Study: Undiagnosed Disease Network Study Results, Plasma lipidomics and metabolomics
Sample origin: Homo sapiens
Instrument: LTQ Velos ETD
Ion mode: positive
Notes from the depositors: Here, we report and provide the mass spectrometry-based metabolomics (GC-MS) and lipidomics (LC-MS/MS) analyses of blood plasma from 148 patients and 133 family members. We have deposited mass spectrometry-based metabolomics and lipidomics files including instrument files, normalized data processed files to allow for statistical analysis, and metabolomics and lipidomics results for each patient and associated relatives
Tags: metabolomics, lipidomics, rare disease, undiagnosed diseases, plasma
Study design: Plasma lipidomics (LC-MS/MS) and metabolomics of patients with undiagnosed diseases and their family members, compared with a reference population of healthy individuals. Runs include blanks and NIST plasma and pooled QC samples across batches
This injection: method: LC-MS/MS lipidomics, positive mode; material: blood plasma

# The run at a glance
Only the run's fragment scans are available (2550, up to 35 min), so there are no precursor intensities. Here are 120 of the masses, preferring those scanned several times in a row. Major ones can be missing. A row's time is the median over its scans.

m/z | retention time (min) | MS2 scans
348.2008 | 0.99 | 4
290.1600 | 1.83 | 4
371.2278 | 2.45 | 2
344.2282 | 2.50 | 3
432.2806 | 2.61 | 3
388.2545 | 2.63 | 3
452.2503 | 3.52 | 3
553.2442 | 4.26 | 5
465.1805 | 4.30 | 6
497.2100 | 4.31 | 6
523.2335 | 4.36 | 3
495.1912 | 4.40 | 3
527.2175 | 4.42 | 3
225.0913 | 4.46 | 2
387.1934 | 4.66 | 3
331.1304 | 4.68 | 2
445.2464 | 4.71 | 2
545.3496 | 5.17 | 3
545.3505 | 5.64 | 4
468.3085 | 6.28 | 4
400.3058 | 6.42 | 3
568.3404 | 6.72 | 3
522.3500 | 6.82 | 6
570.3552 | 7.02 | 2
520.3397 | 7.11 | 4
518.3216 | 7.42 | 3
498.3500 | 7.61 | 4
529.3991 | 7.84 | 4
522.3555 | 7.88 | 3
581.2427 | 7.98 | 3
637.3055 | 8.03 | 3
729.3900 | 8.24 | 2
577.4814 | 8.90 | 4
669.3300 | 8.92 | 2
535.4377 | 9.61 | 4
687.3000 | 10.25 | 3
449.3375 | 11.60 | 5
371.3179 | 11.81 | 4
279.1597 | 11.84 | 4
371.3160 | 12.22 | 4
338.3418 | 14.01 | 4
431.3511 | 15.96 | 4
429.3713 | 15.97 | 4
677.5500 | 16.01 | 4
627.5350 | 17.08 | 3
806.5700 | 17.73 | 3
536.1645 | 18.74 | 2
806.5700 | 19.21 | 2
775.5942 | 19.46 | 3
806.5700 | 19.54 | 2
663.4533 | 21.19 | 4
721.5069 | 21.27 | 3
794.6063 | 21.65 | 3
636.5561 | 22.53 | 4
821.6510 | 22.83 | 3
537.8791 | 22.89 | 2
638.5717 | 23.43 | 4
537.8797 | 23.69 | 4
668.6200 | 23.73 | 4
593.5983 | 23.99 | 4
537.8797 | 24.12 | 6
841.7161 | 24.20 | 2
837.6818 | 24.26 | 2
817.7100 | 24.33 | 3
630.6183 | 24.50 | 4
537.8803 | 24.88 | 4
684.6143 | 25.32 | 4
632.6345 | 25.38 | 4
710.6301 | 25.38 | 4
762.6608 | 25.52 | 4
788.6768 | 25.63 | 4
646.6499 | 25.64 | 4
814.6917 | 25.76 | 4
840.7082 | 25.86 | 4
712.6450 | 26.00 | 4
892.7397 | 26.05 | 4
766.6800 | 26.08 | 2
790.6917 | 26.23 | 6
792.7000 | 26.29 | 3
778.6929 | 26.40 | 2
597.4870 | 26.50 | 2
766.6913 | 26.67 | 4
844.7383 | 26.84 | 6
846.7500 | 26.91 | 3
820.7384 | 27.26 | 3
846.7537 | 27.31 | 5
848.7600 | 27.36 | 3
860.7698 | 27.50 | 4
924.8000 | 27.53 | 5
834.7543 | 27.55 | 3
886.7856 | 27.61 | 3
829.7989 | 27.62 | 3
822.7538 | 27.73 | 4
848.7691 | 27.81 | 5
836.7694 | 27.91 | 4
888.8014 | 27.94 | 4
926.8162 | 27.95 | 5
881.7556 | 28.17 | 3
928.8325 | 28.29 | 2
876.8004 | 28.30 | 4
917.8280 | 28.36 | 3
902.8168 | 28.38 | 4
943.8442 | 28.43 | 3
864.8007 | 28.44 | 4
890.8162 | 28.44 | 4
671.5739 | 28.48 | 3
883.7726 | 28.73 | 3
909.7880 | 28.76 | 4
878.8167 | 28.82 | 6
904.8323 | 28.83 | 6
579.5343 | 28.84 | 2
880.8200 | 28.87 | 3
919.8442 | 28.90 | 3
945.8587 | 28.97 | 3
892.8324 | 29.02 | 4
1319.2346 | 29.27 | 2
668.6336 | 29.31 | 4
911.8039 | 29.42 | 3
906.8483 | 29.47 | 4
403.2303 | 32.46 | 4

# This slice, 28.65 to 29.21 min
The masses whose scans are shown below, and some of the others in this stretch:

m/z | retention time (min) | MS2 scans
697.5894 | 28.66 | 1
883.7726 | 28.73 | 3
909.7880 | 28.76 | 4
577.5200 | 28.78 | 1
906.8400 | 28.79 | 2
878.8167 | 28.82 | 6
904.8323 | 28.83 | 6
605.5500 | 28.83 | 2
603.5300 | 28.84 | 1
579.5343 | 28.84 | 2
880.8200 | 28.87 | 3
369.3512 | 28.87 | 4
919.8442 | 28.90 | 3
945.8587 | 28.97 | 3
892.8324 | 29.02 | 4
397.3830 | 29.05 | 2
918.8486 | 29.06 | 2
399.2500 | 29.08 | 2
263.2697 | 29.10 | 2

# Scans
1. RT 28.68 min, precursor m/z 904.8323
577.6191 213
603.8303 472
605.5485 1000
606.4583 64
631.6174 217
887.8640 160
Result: Ion formula probably C57H110NO6+. A better scan would help confirm this. (p = 0.78).
Peaks: 605.5485 C39H73O4+

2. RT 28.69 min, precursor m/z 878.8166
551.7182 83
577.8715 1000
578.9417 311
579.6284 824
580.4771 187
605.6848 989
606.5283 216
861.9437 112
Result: Ion formula probably C55H108NO6+. A better scan would help confirm this. Some main peaks are unassigned, so the spectrum may be mixed.

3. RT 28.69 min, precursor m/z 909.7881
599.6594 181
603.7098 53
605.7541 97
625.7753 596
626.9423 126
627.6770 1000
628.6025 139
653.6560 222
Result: C57H106NaO6+; most likely C57H106O6 as [M+Na]+. No structure assigned. (p = 0.89). Class: Glycerolipids. A better scan would help confirm this.
Peaks: 653.6560 C44H86NaO+

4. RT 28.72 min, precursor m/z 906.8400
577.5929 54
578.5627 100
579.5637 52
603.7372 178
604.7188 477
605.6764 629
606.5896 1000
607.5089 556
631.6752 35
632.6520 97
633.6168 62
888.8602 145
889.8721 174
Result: Ion formula probably C57H110NO6+. The selected precursor is its M+2 isotope peak.

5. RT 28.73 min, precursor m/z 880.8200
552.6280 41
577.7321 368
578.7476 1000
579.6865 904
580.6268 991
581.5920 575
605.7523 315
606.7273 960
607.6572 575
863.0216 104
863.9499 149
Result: Ion formula probably C55H108NO6+. The selected precursor is its M+2 isotope peak.

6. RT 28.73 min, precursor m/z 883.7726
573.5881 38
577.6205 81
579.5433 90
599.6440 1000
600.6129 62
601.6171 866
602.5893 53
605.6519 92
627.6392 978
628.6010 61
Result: C55H104NaO6+; most likely C55H104O6 as [M+Na]+. No structure assigned. (p = 0.92). Class: Glycerolipids. A better scan would help confirm this.
Peaks: 627.6392 C42H84NaO+

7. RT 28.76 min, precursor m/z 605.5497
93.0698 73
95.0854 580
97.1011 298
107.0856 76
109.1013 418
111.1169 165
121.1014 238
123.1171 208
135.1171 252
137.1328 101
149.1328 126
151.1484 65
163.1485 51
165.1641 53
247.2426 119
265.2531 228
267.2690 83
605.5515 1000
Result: Composition C39H73O4+; not identified further. (p = 0.96). Class: Glycerolipids.
Peaks: 93.0698 C7H9+ | 95.0854 C7H11+ | 97.1011 C7H13+ | 107.0856 C8H11+ | 109.1013 C8H13+ | 111.1169 C8H15+ | 121.1014 C9H13+ | 123.1171 C9H15+ | 135.1171 C10H15+ | 137.1328 C10H17+ | 149.1328 C11H17+ | 151.1484 C11H19+ | 163.1485 C12H19+ | 165.1641 C12H21+ | 247.2426 C18H31+ | 265.2531 C18H33O+ | 267.2690 C18H35O+ | 605.5515 precursor

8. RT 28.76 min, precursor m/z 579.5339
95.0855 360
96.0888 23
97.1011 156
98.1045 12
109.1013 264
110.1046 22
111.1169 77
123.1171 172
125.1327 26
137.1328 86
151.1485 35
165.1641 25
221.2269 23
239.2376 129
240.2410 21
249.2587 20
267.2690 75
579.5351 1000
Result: Ion formula probably C37H71O4+.
Peaks: 95.0855 C7H11+ | 97.1011 C7H13+ | 109.1013 C8H13+ | 111.1169 C8H15+ | 123.1171 C9H15+ | 125.1327 C9H17+ | 137.1328 C10H17+ | 151.1485 C11H19+ | 165.1641 C12H21+ | 221.2269 C16H29+ | 239.2376 C16H31O+ | 249.2587 C18H33+ | 267.2690 C18H35O+ | 579.5351 precursor

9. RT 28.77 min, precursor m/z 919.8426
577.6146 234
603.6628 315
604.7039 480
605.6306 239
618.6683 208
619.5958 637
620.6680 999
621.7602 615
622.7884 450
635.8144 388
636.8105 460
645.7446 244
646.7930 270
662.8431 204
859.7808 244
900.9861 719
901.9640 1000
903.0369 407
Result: Ion formula probably C57H111N2O6+. Another ion of the same compound would help confirm this.

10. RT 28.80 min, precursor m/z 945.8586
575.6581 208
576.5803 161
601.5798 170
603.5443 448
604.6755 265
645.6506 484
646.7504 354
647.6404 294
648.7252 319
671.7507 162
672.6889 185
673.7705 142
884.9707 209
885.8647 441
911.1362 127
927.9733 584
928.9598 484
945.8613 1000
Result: Ion formula probably C59H113N2O6+. Another ion of the same compound would help confirm this.

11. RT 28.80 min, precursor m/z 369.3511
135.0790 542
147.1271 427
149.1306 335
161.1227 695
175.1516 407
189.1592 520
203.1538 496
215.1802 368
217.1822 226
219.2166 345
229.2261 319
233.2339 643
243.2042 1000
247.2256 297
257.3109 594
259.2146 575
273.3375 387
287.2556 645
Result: Ion formula probably C27H45+. A better scan would help confirm this. Some main peaks are unassigned, so the spectrum may be mixed.

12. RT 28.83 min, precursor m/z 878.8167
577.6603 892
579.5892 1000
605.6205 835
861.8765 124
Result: Ion formula probably C55H108NO6+.

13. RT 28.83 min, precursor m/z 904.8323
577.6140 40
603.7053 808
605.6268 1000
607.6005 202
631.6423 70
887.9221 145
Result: Elutes with scan 3, and together they fit one molecule, C57H106O6, as [M+Na]+ there and [M+NH4]+ here. The ion is then C57H110NO6+.
Peaks: 605.6268 C41H81O2+ | 607.6005 C40H79O3+ | 631.6423 C43H83O2+

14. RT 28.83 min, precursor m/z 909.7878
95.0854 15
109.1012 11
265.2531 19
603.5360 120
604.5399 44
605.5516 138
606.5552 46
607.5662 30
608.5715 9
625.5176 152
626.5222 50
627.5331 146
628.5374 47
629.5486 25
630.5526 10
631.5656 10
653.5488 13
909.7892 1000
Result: C57H106NaO6+; most likely C57H106O6 as [M+Na]+. No structure assigned. (p = 0.95). Class: Glycerolipids.
Peaks: 95.0854 C7H11+ | 109.1012 C8H13+ | 265.2531 C18H33O+ | 625.5176 C39H70NaO4+ | 653.5488 C41H74NaO4+ | 909.7892 precursor

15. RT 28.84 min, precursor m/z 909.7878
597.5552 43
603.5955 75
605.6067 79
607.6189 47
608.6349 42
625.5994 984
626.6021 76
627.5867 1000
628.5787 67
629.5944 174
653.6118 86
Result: Composition C57H106NaO6+; not identified further. A better scan would help confirm this.

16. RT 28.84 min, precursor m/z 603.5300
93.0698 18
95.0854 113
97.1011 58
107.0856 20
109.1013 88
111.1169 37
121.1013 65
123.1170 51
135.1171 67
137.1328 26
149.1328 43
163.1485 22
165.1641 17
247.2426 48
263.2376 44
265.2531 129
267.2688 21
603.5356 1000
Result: C39H71O4+; most likely C39H72O5 as [M+H-H2O]+. No structure assigned. (p = 0.95). Class: Glycerolipids.
Peaks: 93.0698 C7H9+ | 95.0854 C7H11+ | 97.1011 C7H13+ | 107.0856 C8H11+ | 109.1013 C8H13+ | 111.1169 C8H15+ | 121.1013 C9H13+ | 123.1170 C9H15+ | 135.1171 C10H15+ | 137.1328 C10H17+ | 149.1328 C11H17+ | 163.1485 C12H19+ | 165.1641 C12H21+ | 247.2426 C18H31+ | 263.2376 C18H31O+ | 265.2531 C18H33O+ | 267.2688 C18H35O+ | 603.5356 precursor

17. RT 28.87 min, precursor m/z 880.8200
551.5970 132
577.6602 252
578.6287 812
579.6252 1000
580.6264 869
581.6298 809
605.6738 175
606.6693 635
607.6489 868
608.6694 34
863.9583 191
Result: Ion formula probably C55H108NO6+. The selected precursor is its M+2 isotope peak.

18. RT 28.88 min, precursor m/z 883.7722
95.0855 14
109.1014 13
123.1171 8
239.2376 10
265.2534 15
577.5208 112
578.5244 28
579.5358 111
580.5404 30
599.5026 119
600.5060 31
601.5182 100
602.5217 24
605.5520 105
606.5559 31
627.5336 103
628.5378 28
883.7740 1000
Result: C55H104NaO6+; most likely C55H104O6 as [M+Na]+. No structure assigned. (p = 0.99). Class: Glycerolipids.
Peaks: 95.0855 C7H11+ | 109.1014 C8H13+ | 123.1171 C9H15+ | 239.2376 C16H31O+ | 265.2534 C18H33O+ | 577.5208 C37H69O4+ | 599.5026 C37H68NaO4+ | 605.5520 C39H73O4+ | 627.5336 C39H72NaO4+ | 883.7740 precursor

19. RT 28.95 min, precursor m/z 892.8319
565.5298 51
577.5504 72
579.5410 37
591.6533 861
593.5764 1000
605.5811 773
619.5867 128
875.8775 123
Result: Ion formula probably C56H110NO6+.

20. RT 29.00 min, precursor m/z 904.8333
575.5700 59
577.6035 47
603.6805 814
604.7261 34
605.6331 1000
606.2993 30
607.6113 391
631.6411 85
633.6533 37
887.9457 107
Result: This mass peaks at the same time as that of scan 3, and the two masses fit one molecule, C57H106O6, as [M+Na]+ there and [M+NH4]+ here. The ion is then C57H110NO6+.

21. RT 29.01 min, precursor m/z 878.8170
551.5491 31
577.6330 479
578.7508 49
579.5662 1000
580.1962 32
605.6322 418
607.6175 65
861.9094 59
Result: Ion formula probably C55H108NO6+. A better scan would help confirm this.

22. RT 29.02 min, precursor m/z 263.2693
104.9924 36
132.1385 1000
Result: Ion formula probably C14H35N2O2+. (p = 0.74).
Peaks: 132.1385 C7H18NO+

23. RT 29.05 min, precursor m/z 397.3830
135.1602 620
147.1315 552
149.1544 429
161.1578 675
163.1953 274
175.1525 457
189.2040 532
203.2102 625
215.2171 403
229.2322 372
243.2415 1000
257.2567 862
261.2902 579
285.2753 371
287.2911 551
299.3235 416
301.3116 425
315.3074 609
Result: Ion formula probably C29H49+. A better scan would help confirm this. Some main peaks are unassigned, so the spectrum may be mixed.

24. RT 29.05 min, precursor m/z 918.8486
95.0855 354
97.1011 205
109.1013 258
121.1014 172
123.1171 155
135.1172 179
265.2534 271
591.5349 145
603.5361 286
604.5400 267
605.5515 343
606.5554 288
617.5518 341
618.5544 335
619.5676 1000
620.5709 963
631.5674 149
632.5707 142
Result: [M+NH4]+ of TG 55:2, C58H108O6 (rule-based lipid annotation).
Peaks: 95.0855 C7H11+ | 97.1011 C7H13+ | 109.1013 C8H13+ | 121.1014 C9H13+ | 123.1171 C9H15+ | 135.1172 C10H15+ | 265.2534 C18H33O+ | 591.5349 C38H71O4+ | 603.5361 C39H71O4+ | 604.5400 C39H72O4+• | 605.5515 C39H73O4+ | 617.5518 C40H73O4+ | 619.5676 C40H75O4+ | 631.5674 C41H75O4+

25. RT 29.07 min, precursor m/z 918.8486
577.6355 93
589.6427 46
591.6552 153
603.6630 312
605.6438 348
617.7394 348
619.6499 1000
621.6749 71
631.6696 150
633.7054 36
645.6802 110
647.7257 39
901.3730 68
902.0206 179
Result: Ion formula probably C58H112NO6+. A better scan would help confirm this.

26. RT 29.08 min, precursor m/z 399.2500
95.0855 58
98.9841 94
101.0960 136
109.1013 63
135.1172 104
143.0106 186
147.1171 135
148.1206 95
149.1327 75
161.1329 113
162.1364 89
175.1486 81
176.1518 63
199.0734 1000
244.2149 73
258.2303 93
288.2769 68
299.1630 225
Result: Likely Tri(butoxyethyl)phosphate, CCCCOCCOP(=O)(OCCOCCCC)OCCOCCCC (C18H39O7P, [M+H]+). (p = 0.77). Class: Organic phosphoric acids and derivatives. A better scan would help confirm this.
Peaks: 95.0855 C7H11+ | 98.9841 H4O4P+ | 101.0960 C6H13O+ (*CCOCCCC) | 109.1013 C8H13+ | 135.1172 C10H15+ | 143.0106 C2H8O5P+ | 147.1171 C11H15+ | 149.1327 C11H17+ | 161.1329 C12H17+ | 175.1486 C13H19+ | 199.0734 C6H16O5P+ | 299.1630 C12H28O6P+ (*OP(=O)(OCCOCCCC)OCCOCCCC)
Candidates for C18H39O7P [M+H]+, with the chance of each: 0.77 Tri(butoxyethyl)phosphate, CCCCOCCOP(=O)(OCCOCCCC)OCCOCCCC | 0.23 other

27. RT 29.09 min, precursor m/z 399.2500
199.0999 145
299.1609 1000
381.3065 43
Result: Tentatively Tri(butoxyethyl)phosphate, CCCCOCCOP(=O)(OCCOCCCC)OCCOCCCC or a related isomer (C18H39O7P, [M+H]+). (p = 0.58).
Peaks: 299.1609 C12H28O6P+
Candidates for C18H39O7P [M+H]+, with the chance of each: 0.38 Tri(butoxyethyl)phosphate, CCCCOCCOP(=O)(OCCOCCCC)OCCOCCCC | 0.62 other

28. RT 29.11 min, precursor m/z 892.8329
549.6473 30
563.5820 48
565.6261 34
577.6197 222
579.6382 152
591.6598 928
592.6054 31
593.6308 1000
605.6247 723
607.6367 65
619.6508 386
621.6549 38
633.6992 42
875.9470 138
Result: Composition C56H110NO6+; not identified further. A better scan would help confirm this.

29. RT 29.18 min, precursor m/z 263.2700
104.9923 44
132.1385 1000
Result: Ion formula probably C14H35N2O2+. (p = 0.74).
Peaks: 132.1385 C7H18NO+

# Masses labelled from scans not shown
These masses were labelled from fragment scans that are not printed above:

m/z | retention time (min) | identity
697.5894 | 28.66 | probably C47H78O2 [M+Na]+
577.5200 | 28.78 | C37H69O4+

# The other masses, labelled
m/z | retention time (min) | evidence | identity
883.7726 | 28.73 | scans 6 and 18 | probably C55H104O6 [M+Na]+
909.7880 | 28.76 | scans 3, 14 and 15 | probably C57H106O6 [M+Na]+
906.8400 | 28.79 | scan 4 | perhaps an isotope peak of C57H110NO6+
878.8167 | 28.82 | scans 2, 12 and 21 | tentatively C55H108NO6+ (the spectrum may be mixed)
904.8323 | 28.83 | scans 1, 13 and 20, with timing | probably [M+NH4]+ of the molecule that gives 909.7880 (C57H106O6)
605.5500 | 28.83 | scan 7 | C39H73O4+
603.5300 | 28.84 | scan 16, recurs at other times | probably C39H72O5 [M+H-H2O]+ (perhaps background, or a peak's tail)
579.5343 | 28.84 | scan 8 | tentatively C37H71O4+
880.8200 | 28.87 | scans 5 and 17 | perhaps an isotope peak of C55H108NO6+
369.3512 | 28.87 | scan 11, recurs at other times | tentatively C27H45+ (the spectrum may be mixed) (perhaps background, or a peak's tail)
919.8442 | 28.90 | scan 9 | tentatively C57H111N2O6+
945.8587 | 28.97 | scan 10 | tentatively C59H113N2O6+
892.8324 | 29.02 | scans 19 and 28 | tentatively C56H110NO6+
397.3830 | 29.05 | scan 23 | tentatively C29H49+ (the spectrum may be mixed)
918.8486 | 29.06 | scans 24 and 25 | TG 55:2, C58H108O6 [M+NH4]+
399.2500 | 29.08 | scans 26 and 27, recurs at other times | likely Tri(butoxyethyl)phosphate, C18H39O7P [M+H]+, usually a lab contaminant (perhaps background, or a peak's tail)
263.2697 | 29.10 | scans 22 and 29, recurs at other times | tentatively C14H35N2O2+ (perhaps background, or a peak's tail)

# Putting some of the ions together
- At 28.76 min, 2 masses probably come from one molecule, C57H106O6: 909.7880 [M+Na]+ and 904.8323 [M+NH4]+.